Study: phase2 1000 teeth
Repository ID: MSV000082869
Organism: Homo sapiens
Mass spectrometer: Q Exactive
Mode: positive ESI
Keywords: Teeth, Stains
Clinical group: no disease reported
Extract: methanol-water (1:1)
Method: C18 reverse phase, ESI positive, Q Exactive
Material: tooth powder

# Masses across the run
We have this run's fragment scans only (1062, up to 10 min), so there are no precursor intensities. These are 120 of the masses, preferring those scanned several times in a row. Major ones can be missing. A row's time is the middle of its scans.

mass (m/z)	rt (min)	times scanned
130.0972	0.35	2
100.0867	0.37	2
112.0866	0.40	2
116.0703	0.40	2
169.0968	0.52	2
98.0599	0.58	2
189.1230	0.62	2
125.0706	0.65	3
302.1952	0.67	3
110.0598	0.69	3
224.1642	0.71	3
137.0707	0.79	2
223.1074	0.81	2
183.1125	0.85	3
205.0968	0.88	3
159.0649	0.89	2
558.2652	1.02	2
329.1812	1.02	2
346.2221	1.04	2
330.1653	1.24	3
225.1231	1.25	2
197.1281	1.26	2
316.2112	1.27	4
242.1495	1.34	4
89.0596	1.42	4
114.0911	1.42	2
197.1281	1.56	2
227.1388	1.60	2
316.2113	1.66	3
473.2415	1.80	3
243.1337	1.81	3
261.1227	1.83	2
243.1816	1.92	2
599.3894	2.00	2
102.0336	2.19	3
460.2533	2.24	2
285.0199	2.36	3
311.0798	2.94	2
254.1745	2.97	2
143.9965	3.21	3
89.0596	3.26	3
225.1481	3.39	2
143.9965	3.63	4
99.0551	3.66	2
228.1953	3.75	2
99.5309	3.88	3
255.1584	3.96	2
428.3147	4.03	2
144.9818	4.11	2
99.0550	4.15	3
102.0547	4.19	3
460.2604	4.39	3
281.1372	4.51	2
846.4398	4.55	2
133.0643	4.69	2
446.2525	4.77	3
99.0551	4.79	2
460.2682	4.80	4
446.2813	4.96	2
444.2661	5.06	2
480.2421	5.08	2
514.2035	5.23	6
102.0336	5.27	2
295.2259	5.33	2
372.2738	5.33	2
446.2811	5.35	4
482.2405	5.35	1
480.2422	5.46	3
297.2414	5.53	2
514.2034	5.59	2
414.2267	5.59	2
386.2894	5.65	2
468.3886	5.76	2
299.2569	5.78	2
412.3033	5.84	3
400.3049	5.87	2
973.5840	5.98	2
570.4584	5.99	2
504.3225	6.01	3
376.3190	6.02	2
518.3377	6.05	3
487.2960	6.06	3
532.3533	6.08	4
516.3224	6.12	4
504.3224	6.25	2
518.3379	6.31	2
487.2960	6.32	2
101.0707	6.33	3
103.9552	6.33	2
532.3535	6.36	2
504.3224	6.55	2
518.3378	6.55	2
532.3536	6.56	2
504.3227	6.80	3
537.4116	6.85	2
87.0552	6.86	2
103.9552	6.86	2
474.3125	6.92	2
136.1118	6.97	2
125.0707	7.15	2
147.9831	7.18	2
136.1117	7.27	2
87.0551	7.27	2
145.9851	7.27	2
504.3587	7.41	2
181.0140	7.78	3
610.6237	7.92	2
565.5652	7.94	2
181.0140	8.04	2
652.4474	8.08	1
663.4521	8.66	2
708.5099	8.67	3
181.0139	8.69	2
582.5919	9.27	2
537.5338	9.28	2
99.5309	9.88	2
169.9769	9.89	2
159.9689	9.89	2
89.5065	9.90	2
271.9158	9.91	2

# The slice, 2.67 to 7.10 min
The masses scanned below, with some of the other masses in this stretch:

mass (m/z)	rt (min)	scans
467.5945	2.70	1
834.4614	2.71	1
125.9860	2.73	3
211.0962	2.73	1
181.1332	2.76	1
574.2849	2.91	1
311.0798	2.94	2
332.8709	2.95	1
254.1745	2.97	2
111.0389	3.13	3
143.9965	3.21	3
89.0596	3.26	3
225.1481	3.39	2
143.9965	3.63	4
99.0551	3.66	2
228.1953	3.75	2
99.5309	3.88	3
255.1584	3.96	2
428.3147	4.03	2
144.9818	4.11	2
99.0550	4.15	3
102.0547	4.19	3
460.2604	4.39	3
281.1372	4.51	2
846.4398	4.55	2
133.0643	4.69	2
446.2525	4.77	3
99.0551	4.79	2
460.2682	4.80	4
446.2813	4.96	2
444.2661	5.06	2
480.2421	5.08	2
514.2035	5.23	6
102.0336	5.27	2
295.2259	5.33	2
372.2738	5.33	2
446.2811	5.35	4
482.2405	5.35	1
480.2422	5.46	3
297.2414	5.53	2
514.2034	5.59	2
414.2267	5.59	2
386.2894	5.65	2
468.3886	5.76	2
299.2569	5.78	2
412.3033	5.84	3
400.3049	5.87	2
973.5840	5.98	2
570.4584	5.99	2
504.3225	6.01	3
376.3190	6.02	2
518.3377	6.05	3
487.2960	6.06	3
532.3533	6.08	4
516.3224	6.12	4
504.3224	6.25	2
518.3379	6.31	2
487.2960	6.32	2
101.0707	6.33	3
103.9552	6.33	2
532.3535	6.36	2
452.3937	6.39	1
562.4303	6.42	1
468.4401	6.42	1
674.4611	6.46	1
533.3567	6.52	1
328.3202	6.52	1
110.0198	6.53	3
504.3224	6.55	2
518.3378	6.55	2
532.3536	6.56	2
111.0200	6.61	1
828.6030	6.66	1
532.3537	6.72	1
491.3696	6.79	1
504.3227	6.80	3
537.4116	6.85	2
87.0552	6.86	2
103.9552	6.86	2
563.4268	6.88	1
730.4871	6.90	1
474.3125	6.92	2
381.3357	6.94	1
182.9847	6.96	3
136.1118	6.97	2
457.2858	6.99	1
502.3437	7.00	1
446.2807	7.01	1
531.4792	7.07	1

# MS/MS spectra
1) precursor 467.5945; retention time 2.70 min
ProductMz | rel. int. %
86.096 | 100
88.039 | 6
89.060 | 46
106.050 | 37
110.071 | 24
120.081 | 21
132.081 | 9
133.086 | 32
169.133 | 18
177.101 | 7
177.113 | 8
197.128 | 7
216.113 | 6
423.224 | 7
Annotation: By mass alone: 169.133 C9H17N2O+, 133.086 C6H13O3+, 132.081 C9H10N+, 120.081 C8H10N+, 110.071 C5H8N3+, 106.050 C3H8NO3+, 89.060 C4H9O2+, 88.039 C3H6NO2+, 86.096 C5H12N+. Commonly read as 133.086 (polyethylene glycol unit), 120.081 (phenylalanine immonium), 110.071 (histidine immonium), though other structures fit. Formula: undetermined. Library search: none.

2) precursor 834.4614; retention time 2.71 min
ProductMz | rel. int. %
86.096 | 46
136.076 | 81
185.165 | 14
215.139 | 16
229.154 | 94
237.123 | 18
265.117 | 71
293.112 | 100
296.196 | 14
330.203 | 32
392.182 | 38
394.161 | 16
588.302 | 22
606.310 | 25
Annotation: By mass alone: 136.076 C8H10NO+, 86.096 C5H12N+. Commonly read as 136.076 (tyrosine immonium), 86.096 (leucine or isoleucine immonium), though other structures fit. Formula: undetermined. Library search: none.

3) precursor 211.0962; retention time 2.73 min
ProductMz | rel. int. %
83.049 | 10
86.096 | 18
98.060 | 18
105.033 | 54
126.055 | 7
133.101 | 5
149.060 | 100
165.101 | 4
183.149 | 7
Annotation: By mass alone: 133.101 C10H13+, 83.049 C5H7O+. Formula: undetermined. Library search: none.

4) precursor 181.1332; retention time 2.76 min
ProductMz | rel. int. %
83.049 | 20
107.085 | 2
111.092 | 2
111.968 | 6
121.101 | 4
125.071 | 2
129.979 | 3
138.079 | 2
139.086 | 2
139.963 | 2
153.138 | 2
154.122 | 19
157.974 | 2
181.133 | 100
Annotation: Ion C10H17N2O+, likely [M+H]+ of C10H16N2O; structure open. Estimated probability 0.90.
Peak formulas, by exact mass:
83.049: C5H7O+ (C5H10N2 lost)
107.085: C8H11+ (C2H6N2O lost)
111.092: C6H11N2+ (C4H6O lost)
121.101: C9H13+ (CH4N2O lost)
125.071: C6H9N2O+ (C4H8 lost)
138.079: C7H10N2O+•
139.086: C7H11N2O+ (C3H6 lost)
153.138: C9H17N2+ (CO lost)
154.122: C9H16NO+ (HCN lost)
181.133: precursor

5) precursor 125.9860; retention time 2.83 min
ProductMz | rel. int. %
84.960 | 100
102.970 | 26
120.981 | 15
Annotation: Reads as calcium adduct ion (CaC3H4NO2+). Estimated probability 0.65.

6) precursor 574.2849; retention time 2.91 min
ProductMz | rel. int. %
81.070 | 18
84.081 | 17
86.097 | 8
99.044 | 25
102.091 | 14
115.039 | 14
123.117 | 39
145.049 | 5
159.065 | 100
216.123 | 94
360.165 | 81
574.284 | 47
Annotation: Ion formula probably C27H44NO12+. Estimated probability 0.78.
Peak formulas, by exact mass:
81.070: C6H9+
84.081: C5H10N+
86.097: C5H12N+
99.044: C5H7O2+
102.091: C5H12NO+
115.039: C5H7O3+
123.117: C9H15+
145.049: C6H9O4+
159.065: C7H11O4+
216.123: C10H18NO4+
360.165: C16H26NO8+
574.284: precursor

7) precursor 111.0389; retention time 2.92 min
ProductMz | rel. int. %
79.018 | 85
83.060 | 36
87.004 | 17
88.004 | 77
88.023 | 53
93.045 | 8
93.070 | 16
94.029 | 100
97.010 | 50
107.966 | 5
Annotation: Formula: undetermined. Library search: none.

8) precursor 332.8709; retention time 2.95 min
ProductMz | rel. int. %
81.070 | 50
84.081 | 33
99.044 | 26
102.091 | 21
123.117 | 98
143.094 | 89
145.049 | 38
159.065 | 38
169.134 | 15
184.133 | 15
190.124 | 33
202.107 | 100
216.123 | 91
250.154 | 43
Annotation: By mass alone: 123.117 C9H15+, 102.091 C5H12NO+, 99.044 C5H7O2+, 84.081 C5H10N+, 81.070 C6H9+. Commonly read as 84.081 (lysine or pipecolate immonium), though other structures fit. Formula: undetermined. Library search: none.

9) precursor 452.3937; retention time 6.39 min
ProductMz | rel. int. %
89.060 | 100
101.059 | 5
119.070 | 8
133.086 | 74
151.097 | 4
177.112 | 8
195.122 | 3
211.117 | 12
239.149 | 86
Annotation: Likely CCCCCCCCCCCCCCOCCOCCOCCOCCOCCO or a close isomer (C24H50O6, [M+NH4]+). Estimated probability 0.74. Class: Organooxygen compounds.
Peak formulas, by exact mass:
101.059: C5H9O2+
119.070: C5H11O3+
151.097: C6H15O4+
211.117: C8H19O6+
239.149: C10H23O6+

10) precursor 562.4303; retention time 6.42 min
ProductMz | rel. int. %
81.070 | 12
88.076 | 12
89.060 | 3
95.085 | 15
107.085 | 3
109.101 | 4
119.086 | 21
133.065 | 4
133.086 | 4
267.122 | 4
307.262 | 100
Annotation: [M+NH4]+ of C30H56O8; a weak lead is CCCCCC=CCC=CCCCCCCCC(=O)OCCOCCOCCOCCOCCOCCO or something close to it. Estimated probability 0.51. Class: Fatty Acyls.
Possible structures for C30H56O8 [M+NH4]+ (probability):
CCCCCC=CCC=CCCCCCCCC(=O)OCCOCCOCCOCCOCCOCCO: 0.40
not listed: 0.60
Peak formulas, by exact mass:
81.070: C6H9+
95.085: C7H11+
109.101: C8H13+
119.086: C9H11+
307.262: C20H35O2+

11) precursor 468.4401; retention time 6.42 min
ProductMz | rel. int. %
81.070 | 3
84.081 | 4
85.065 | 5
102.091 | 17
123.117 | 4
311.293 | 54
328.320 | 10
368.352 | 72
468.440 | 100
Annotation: Likely CCCCCCCCCCCCCCCCCC(=O)OCCN1C(C)(C)CC(O)CC1(C)C or a close isomer (C29H57NO3, [M+H]+). Estimated probability 0.71. Class: Fatty Acyls.
Peak formulas, by exact mass:
84.081: C5H10N+
85.065: C5H9O+
102.091: C5H12NO+
123.117: C9H15+
311.293: C20H39O2+ (C9H19NO lost)
328.320: C20H42NO2+ (C9H16O lost)
368.352: C23H46NO2+ (C6H12O lost)
468.440: precursor

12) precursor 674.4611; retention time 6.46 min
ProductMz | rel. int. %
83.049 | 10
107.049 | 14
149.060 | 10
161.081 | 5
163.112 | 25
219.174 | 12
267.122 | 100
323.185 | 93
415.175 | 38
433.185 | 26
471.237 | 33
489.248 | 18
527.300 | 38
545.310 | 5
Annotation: Likely CC(C)(C)c1cc(CCC(=O)OCC(CO)(CO)COC(=O)CCc2cc(C(C)(C)C)c(O)c(C(C)(C)C)c2)cc(C(C)(C)C)c1O (C39H60O8, [M+NH4]+). Estimated probability 0.77. Class: Benzene and substituted derivatives.
Possible structures for C39H60O8 [M+NH4]+ (probability):
CC(C)(C)c1cc(CCC(=O)OCC(CO)(CO)COC(=O)CCc2cc(C(C)(C)C)c(O)c(C(C)(C)C)c2)cc(C(C)(C)C)c1O: 0.77
not listed: 0.23
Peak formulas, by exact mass:
83.049: C5H7O+
107.049: C7H7O+ hydroxybenzyl
149.060: C9H9O2+
161.081: C7H13O4+
163.112: C11H15O+
219.174: C15H23O+ (piece *Cc1cc(C(C)(C)C)c(O)c(C(C)(C)C)c1)
267.122: C14H19O5+
323.185: C18H27O5+
433.185: C23H29O8+
489.248: C27H37O8+ (C12H27N lost)
545.310: C31H45O8+ (C8H19N lost)

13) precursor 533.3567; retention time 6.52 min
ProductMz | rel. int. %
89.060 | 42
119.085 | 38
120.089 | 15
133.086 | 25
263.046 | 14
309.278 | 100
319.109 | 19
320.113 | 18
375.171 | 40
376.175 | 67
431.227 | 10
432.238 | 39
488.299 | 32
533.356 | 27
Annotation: Mass differences fit C2H7N to 488.299. Candidate ion formulas, none certain: C30H49N2O6+, score 0.62. If C30H49N2O6+: assigned ions: 488.299 C28H42NO6+, 432.238 C24H34NO6+, 376.175 C20H26NO6+, 320.113 C16H18NO6+, 309.278 C20H37O2+, 119.085 C9H11+. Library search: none.

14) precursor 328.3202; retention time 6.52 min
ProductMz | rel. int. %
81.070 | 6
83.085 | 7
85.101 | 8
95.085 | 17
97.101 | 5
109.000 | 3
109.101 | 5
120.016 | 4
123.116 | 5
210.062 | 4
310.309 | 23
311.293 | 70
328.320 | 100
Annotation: Likely NAE 18:0, CCCCCCCCCCCCCCCCCC(=O)NCCO or a close isomer (C20H41NO2, [M+H]+). Estimated probability 0.82. Class: Organonitrogen compounds.
Peak formulas, by exact mass:
81.070: C6H9+
83.085: C6H11+
85.101: C6H13+
95.085: C7H11+
97.101: C7H13+
109.101: C8H13+
123.116: C9H15+
310.309: C20H40NO+ (H2O lost)
311.293: C20H39O2+ (NH3 lost)
328.320: precursor

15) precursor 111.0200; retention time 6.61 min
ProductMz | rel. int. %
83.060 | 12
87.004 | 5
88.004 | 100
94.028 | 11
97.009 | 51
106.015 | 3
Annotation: Formula: undetermined. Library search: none.

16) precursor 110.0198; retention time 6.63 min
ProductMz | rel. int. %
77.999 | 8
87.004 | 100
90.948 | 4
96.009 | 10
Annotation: Reads as inorganic or metal-containing ion. Estimated probability 0.92.

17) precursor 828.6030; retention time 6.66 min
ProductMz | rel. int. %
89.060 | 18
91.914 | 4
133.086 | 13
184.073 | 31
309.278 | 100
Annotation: By mass alone: 133.086 C6H13O3+, 89.060 C4H9O2+. Commonly read as 89.060 (polyethylene glycol unit), though other structures fit. Formula: undetermined. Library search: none.

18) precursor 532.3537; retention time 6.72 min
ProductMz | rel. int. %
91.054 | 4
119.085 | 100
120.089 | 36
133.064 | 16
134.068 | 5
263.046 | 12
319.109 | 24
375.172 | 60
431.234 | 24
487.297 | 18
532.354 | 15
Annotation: Mass differences fit C2H7N to 487.297. By mass alone: 119.085 C9H11+. Formula: undetermined. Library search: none.

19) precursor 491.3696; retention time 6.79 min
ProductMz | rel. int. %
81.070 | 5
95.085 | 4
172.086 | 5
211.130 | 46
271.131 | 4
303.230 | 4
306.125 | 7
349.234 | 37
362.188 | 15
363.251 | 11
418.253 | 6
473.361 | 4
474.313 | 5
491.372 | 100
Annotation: Ion formula probably C28H52NaO5+. A better scan would help confirm this. Estimated probability 0.69.
Peak formulas, by exact mass:
81.070: C6H9+
95.085: C7H11+
211.130: C10H20NaO3+
303.230: C18H32NaO2+ (C10H20O3 lost)
349.234: C19H34NaO4+ (C9H18O lost)
363.251: C20H36NaO4+ (C8H16O lost)
473.361: C28H50NaO4+ (H2O lost)
491.372: precursor

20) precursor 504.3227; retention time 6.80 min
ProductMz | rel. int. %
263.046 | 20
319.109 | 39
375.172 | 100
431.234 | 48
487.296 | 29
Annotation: Tentatively CC(C)(C)c1cc2c(c(C(C)(C)C)c1)OP(=O)(O)Oc1c(cc(C(C)(C)C)cc1C(C)(C)C)C2 (C29H43O4P, [M+NH4]+). Estimated probability 0.63.
Possible structures for C29H43O4P [M+NH4]+ (probability):
CC(C)(C)c1cc2c(c(C(C)(C)C)c1)OP(=O)(O)Oc1c(cc(C(C)(C)C)cc1C(C)(C)C)C2: 0.63
not listed: 0.37
Peak formulas, by exact mass:
263.046: C13H12O4P+
319.109: C17H20O4P+ (C12H27N lost)
375.172: C21H28O4P+ (C8H19N lost)
431.234: C25H36O4P+ (C4H11N lost)
487.296: C29H44O4P+ (NH3 lost)

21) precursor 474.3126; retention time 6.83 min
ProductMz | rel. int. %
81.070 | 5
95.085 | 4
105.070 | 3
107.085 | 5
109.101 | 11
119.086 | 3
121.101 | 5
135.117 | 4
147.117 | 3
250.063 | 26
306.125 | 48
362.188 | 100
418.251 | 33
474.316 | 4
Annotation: Ion formula probably C28H45NO3P+. Estimated probability 0.72. Class: Benzene and substituted derivatives.
Possible structures for C28H44NO3P [M+H]+ (probability):
CC(C)(C)c1ccc(OP(N)(=O)Oc2ccc(C(C)(C)C)cc2C(C)(C)C)c(C(C)(C)C)c1 (in silico): 0.18
not listed: 0.82
Peak formulas, by exact mass:
81.070: C6H9+
95.085: C7H11+
107.085: C8H11+
109.101: C8H13+
121.101: C9H13+
135.117: C10H15+
250.063: C12H13NO3P+
306.125: C16H21NO3P+ (C12H24 lost)
362.188: C20H29NO3P+ (C8H16 lost)
418.251: C24H37NO3P+ (C4H8 lost)
474.316: precursor

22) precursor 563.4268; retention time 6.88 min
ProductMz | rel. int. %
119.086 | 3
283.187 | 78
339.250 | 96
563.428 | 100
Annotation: Ion formula probably C32H60NaO6+. Estimated probability 0.67.
Peak formulas, by exact mass:
283.187: C14H28NaO4+
339.250: C18H36NaO4+
563.428: precursor

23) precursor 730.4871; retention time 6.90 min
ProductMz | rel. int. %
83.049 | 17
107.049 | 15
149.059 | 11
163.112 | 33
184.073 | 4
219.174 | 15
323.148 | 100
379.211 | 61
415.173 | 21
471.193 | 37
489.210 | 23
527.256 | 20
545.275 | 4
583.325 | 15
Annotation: Ion C42H68NO9+, likely [M+NH4]+ of C42H64O9; structure open. Estimated probability 0.90. Class: Benzene and substituted derivatives.
Possible structures for C42H64O9 [M+NH4]+ (probability):
CCC(=O)OCC(CO)(COC(=O)CCc1cc(C(C)(C)C)c(O)c(C(C)(C)C)c1)COC(=O)CCc1cc(C(C)(C)C)c(O)c(C(C)(C)C)c1 (in silico): 0.12
CC(C)(C)c1cc(CCC(=O)OCC(CO)(COCC2CO2)COC(=O)CCc2cc(C(C)(C)C)c(O)c(C(C)(C)C)c2)cc(C(C)(C)C)c1O (in silico): 0.08
not listed: 0.80
Peak formulas, by exact mass:
83.049: C5H7O+
107.049: C7H7O+
149.059: C9H9O2+
163.112: C11H15O+
219.174: C15H23O+
323.148: C17H23O6+
379.211: C21H31O6+
415.173: C23H27O7+
489.210: C26H33O9+
545.275: C30H41O9+ (C12H27N lost)

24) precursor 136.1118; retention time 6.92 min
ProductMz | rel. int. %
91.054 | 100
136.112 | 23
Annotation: Composition C9H14N+; not identified further. Estimated probability 0.98. Class: Benzene and substituted derivatives. A better scan would help confirm this.
Peak formulas, by exact mass:
91.054: C7H7+ (C2H7N lost)
136.112: precursor

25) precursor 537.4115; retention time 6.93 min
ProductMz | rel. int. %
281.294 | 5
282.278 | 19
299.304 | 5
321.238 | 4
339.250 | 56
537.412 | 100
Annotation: Ion formula probably C30H58NaO6+. Estimated probability 0.50.
Peak formulas, by exact mass:
321.238: C18H34NaO3+
339.250: C18H36NaO4+ (C12H22O2 lost)
537.412: precursor

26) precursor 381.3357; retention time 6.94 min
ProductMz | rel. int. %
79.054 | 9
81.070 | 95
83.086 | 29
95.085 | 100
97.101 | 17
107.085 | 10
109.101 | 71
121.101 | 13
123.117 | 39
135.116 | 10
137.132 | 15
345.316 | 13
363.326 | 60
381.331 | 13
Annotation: A weak lead: FA 24:1;O2, C24H46O4, [M+H-H2O]+. Estimated probability 0.67.
Peak formulas, by exact mass:
79.054: C6H7+
81.070: C6H9+
83.086: C6H11+
95.085: C7H11+
97.101: C7H13+
107.085: C8H11+
109.101: C8H13+
121.101: C9H13+
123.117: C9H15+
135.116: C10H15+
137.132: C10H17+
345.316: C24H41O+ (2 H2O lost)
363.326: C24H43O2+ (H2O lost)
381.331: precursor

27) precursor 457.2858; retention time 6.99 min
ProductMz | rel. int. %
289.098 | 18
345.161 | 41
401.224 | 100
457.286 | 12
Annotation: Ion C28H42O3P+, likely [M+H]+ of C28H41O3P; structure open. Estimated probability 0.71.
Possible structures for C28H41O3P [M+H]+ (probability):
CC(C)(C)c1cc(C(C)(C)C)c2op(O)oc3c(C(C)(C)C)cc(C(C)(C)C)cc3c2c1: 0.27
not listed: 0.73
Peak formulas, by exact mass:
289.098: C16H18O3P+ (C12H24 lost)
345.161: C20H26O3P+ (C8H16 lost)
401.224: C24H34O3P+ (C4H8 lost)
457.286: precursor

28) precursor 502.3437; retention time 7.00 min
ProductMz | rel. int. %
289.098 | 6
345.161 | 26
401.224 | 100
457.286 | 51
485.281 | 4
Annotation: Mass differences fit C2H7N to 457.286. Candidate ion formulas, none certain: C30H49NO3P+, score 0.17. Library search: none.

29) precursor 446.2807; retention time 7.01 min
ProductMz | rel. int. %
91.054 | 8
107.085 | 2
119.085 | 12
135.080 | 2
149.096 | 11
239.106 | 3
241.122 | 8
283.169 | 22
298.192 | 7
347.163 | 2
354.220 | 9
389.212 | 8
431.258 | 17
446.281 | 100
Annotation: Tentatively Strepthonium A, CC(C)(C)CC(C)(C)c1ccc(OCCOCC[N+](C)(C)Cc2ccccc2)c(Cl)c1 (C27H41ClNO2, [M]+). A better scan would help confirm this. Estimated probability 0.50.
Possible structures for C27H41ClNO2 [M]+ (probability):
Strepthonium A, CC(C)(C)CC(C)(C)c1ccc(OCCOCC[N+](C)(C)Cc2ccccc2)c(Cl)c1: 0.50
not listed: 0.50
Peak formulas, by exact mass:
91.054: C7H7+
107.085: C8H11+
119.085: C9H11+
135.080: C9H11O+
149.096: C10H13O+
239.106: C16H15O2+
241.122: C16H17O2+
283.169: C19H23O2+ (C8H18ClN lost)
298.192: C17H29ClNO+ (C10H12O lost)
354.220: C20H33ClNO2+ (C7H8 lost)
389.212: C23H32ClNO2+•
431.258: C26H38ClNO2+•
446.281: precursor

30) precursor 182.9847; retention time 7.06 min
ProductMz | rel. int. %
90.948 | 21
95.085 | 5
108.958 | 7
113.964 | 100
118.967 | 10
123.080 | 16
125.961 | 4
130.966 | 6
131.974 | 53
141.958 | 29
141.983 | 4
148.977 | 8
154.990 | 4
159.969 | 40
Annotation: Reads as inorganic or metal-containing ion. Estimated probability 0.80.

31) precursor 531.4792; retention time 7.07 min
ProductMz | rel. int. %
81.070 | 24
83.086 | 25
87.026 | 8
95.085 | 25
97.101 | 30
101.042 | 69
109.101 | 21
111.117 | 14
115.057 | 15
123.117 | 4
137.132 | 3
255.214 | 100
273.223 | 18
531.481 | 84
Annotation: By mass alone: 111.117 C8H15+, 109.101 C8H13+, 97.101 C7H13+, 95.085 C7H11+, 83.086 C6H11+, 81.070 C6H9+. Candidate ion formulas, none certain: C32H67O3S+, score 0.33. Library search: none.

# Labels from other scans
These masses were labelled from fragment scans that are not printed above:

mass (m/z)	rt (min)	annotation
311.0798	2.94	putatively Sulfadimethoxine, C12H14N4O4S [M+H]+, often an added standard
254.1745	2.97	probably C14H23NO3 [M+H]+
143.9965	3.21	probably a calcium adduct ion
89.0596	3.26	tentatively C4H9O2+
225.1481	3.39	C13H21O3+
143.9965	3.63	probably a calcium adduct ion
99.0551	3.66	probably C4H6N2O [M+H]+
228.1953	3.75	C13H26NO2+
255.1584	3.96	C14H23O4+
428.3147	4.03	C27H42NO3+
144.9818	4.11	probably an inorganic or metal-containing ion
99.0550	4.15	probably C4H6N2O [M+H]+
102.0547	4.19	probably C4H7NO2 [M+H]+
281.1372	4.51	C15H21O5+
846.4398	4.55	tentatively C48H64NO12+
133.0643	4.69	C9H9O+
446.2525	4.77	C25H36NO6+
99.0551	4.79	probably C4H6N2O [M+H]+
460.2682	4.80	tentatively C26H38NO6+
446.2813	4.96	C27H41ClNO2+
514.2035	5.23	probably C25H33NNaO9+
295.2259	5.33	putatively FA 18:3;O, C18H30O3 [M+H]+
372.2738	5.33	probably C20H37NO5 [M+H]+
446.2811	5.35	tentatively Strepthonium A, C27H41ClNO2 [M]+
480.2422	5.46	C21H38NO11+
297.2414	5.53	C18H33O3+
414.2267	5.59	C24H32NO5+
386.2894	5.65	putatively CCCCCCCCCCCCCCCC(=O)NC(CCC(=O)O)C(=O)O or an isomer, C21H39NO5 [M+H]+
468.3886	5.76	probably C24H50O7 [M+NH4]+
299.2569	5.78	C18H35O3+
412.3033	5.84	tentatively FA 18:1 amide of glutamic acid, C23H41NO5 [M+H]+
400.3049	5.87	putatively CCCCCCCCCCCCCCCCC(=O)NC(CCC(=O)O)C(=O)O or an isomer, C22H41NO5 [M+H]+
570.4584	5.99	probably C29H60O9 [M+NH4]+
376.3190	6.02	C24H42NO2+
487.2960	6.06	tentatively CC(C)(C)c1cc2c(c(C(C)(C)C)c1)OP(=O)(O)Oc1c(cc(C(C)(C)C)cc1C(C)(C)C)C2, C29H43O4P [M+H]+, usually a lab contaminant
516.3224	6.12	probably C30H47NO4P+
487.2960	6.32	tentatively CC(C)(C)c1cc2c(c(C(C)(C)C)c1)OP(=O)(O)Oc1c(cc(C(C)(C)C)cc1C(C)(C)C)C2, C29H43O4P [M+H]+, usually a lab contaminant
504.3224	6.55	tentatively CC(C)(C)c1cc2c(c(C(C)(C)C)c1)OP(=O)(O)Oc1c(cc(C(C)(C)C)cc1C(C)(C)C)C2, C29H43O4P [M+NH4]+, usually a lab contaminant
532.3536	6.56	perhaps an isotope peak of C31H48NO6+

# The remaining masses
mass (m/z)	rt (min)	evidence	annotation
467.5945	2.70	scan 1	unassigned
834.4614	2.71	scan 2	unassigned
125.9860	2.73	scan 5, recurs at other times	probably a calcium adduct ion (perhaps background, or a peak's tail)
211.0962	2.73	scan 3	unassigned
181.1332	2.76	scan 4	probably C10H16N2O [M+H]+
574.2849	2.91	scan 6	tentatively C27H44NO12+
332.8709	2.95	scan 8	unassigned
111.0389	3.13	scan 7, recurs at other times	unassigned (perhaps background, or a peak's tail)
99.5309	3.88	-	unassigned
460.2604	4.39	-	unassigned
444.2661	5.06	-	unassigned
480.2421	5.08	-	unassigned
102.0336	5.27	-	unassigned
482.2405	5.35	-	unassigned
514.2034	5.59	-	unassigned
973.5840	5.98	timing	probably [2M+H]+ of the molecule that gives 487.2960 (C29H43O4P), usually a lab contaminant
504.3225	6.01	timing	probably [M+NH4]+ of the molecule that gives 487.2960 (C29H43O4P), usually a lab contaminant
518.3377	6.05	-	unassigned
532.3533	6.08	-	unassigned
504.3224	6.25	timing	probably [M+NH4]+ of the molecule that gives 487.2960 (C29H43O4P), usually a lab contaminant
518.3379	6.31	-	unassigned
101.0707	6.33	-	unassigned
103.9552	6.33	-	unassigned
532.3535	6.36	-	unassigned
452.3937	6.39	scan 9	likely CCCCCCCCCCCCCCOCCOCCOCCOCCOCCO or an isomer, C24H50O6 [M+NH4]+, usually a lab contaminant
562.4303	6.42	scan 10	tentatively CCCCCC=CCC=CCCCCCCCC(=O)OCCOCCOCCOCCOCCOCCO or an isomer, C30H56O8 [M+NH4]+, usually a lab contaminant
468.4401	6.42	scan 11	likely CCCCCCCCCCCCCCCCCC(=O)OCCN1C(C)(C)CC(O)CC1(C)C or an isomer, C29H57NO3 [M+H]+, usually a lab contaminant
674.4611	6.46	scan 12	likely CC(C)(C)c1cc(CCC(=O)OCC(CO)(CO)COC(=O)CCc2cc(C(C)(C)C)c(O)c(C(C)(C)C)c2)cc(C(C)(C)C)c1O, C39H60O8 [M+NH4]+, usually a lab contaminant
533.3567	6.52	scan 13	unassigned
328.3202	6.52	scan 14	likely NAE 18:0 or an isomer, C20H41NO2 [M+H]+
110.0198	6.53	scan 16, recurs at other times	probably an inorganic or metal-containing ion (perhaps background, or a peak's tail)
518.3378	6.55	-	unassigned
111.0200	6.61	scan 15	unassigned
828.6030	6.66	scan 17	unassigned
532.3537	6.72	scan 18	unassigned
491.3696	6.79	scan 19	tentatively C28H52NaO5+
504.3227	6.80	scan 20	tentatively CC(C)(C)c1cc2c(c(C(C)(C)C)c1)OP(=O)(O)Oc1c(cc(C(C)(C)C)cc1C(C)(C)C)C2, C29H43O4P [M+NH4]+, usually a lab contaminant
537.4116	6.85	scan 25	tentatively C30H58NaO6+
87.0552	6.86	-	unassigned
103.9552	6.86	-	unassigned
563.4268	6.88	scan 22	tentatively C32H60NaO6+
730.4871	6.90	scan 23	probably C42H64O9 [M+NH4]+
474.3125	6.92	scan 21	tentatively C28H45NO3P+
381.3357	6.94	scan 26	tentatively FA 24:1;O2, C24H46O4 [M+H-H2O]+
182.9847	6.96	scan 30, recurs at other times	probably an inorganic or metal-containing ion (perhaps background, or a peak's tail)
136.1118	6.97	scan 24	probably C9H14N+
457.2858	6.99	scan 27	probably C28H41O3P [M+H]+
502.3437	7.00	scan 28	unassigned
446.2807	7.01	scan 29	tentatively Strepthonium A, C27H41ClNO2 [M]+
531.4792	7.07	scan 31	unassigned

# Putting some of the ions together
- At 6.06 min, 3 masses probably come from one molecule, tentatively CC(C)(C)c1cc2c(c(C(C)(C)C)c1)OP(=O)(O)Oc1c(cc(C(C)(C)C)cc1C(C)(C)C)C2 (C29H43O4P), usually a lab contaminant: 487.2960 [M+H]+, 504.3225 [M+NH4]+ and 973.5840 [2M+H]+.
- At 6.32 min, 2 masses probably come from one molecule, tentatively CC(C)(C)c1cc2c(c(C(C)(C)C)c1)OP(=O)(O)Oc1c(cc(C(C)(C)C)cc1C(C)(C)C)C2 (C29H43O4P), usually a lab contaminant: 487.2960 [M+H]+ and 504.3224 [M+NH4]+.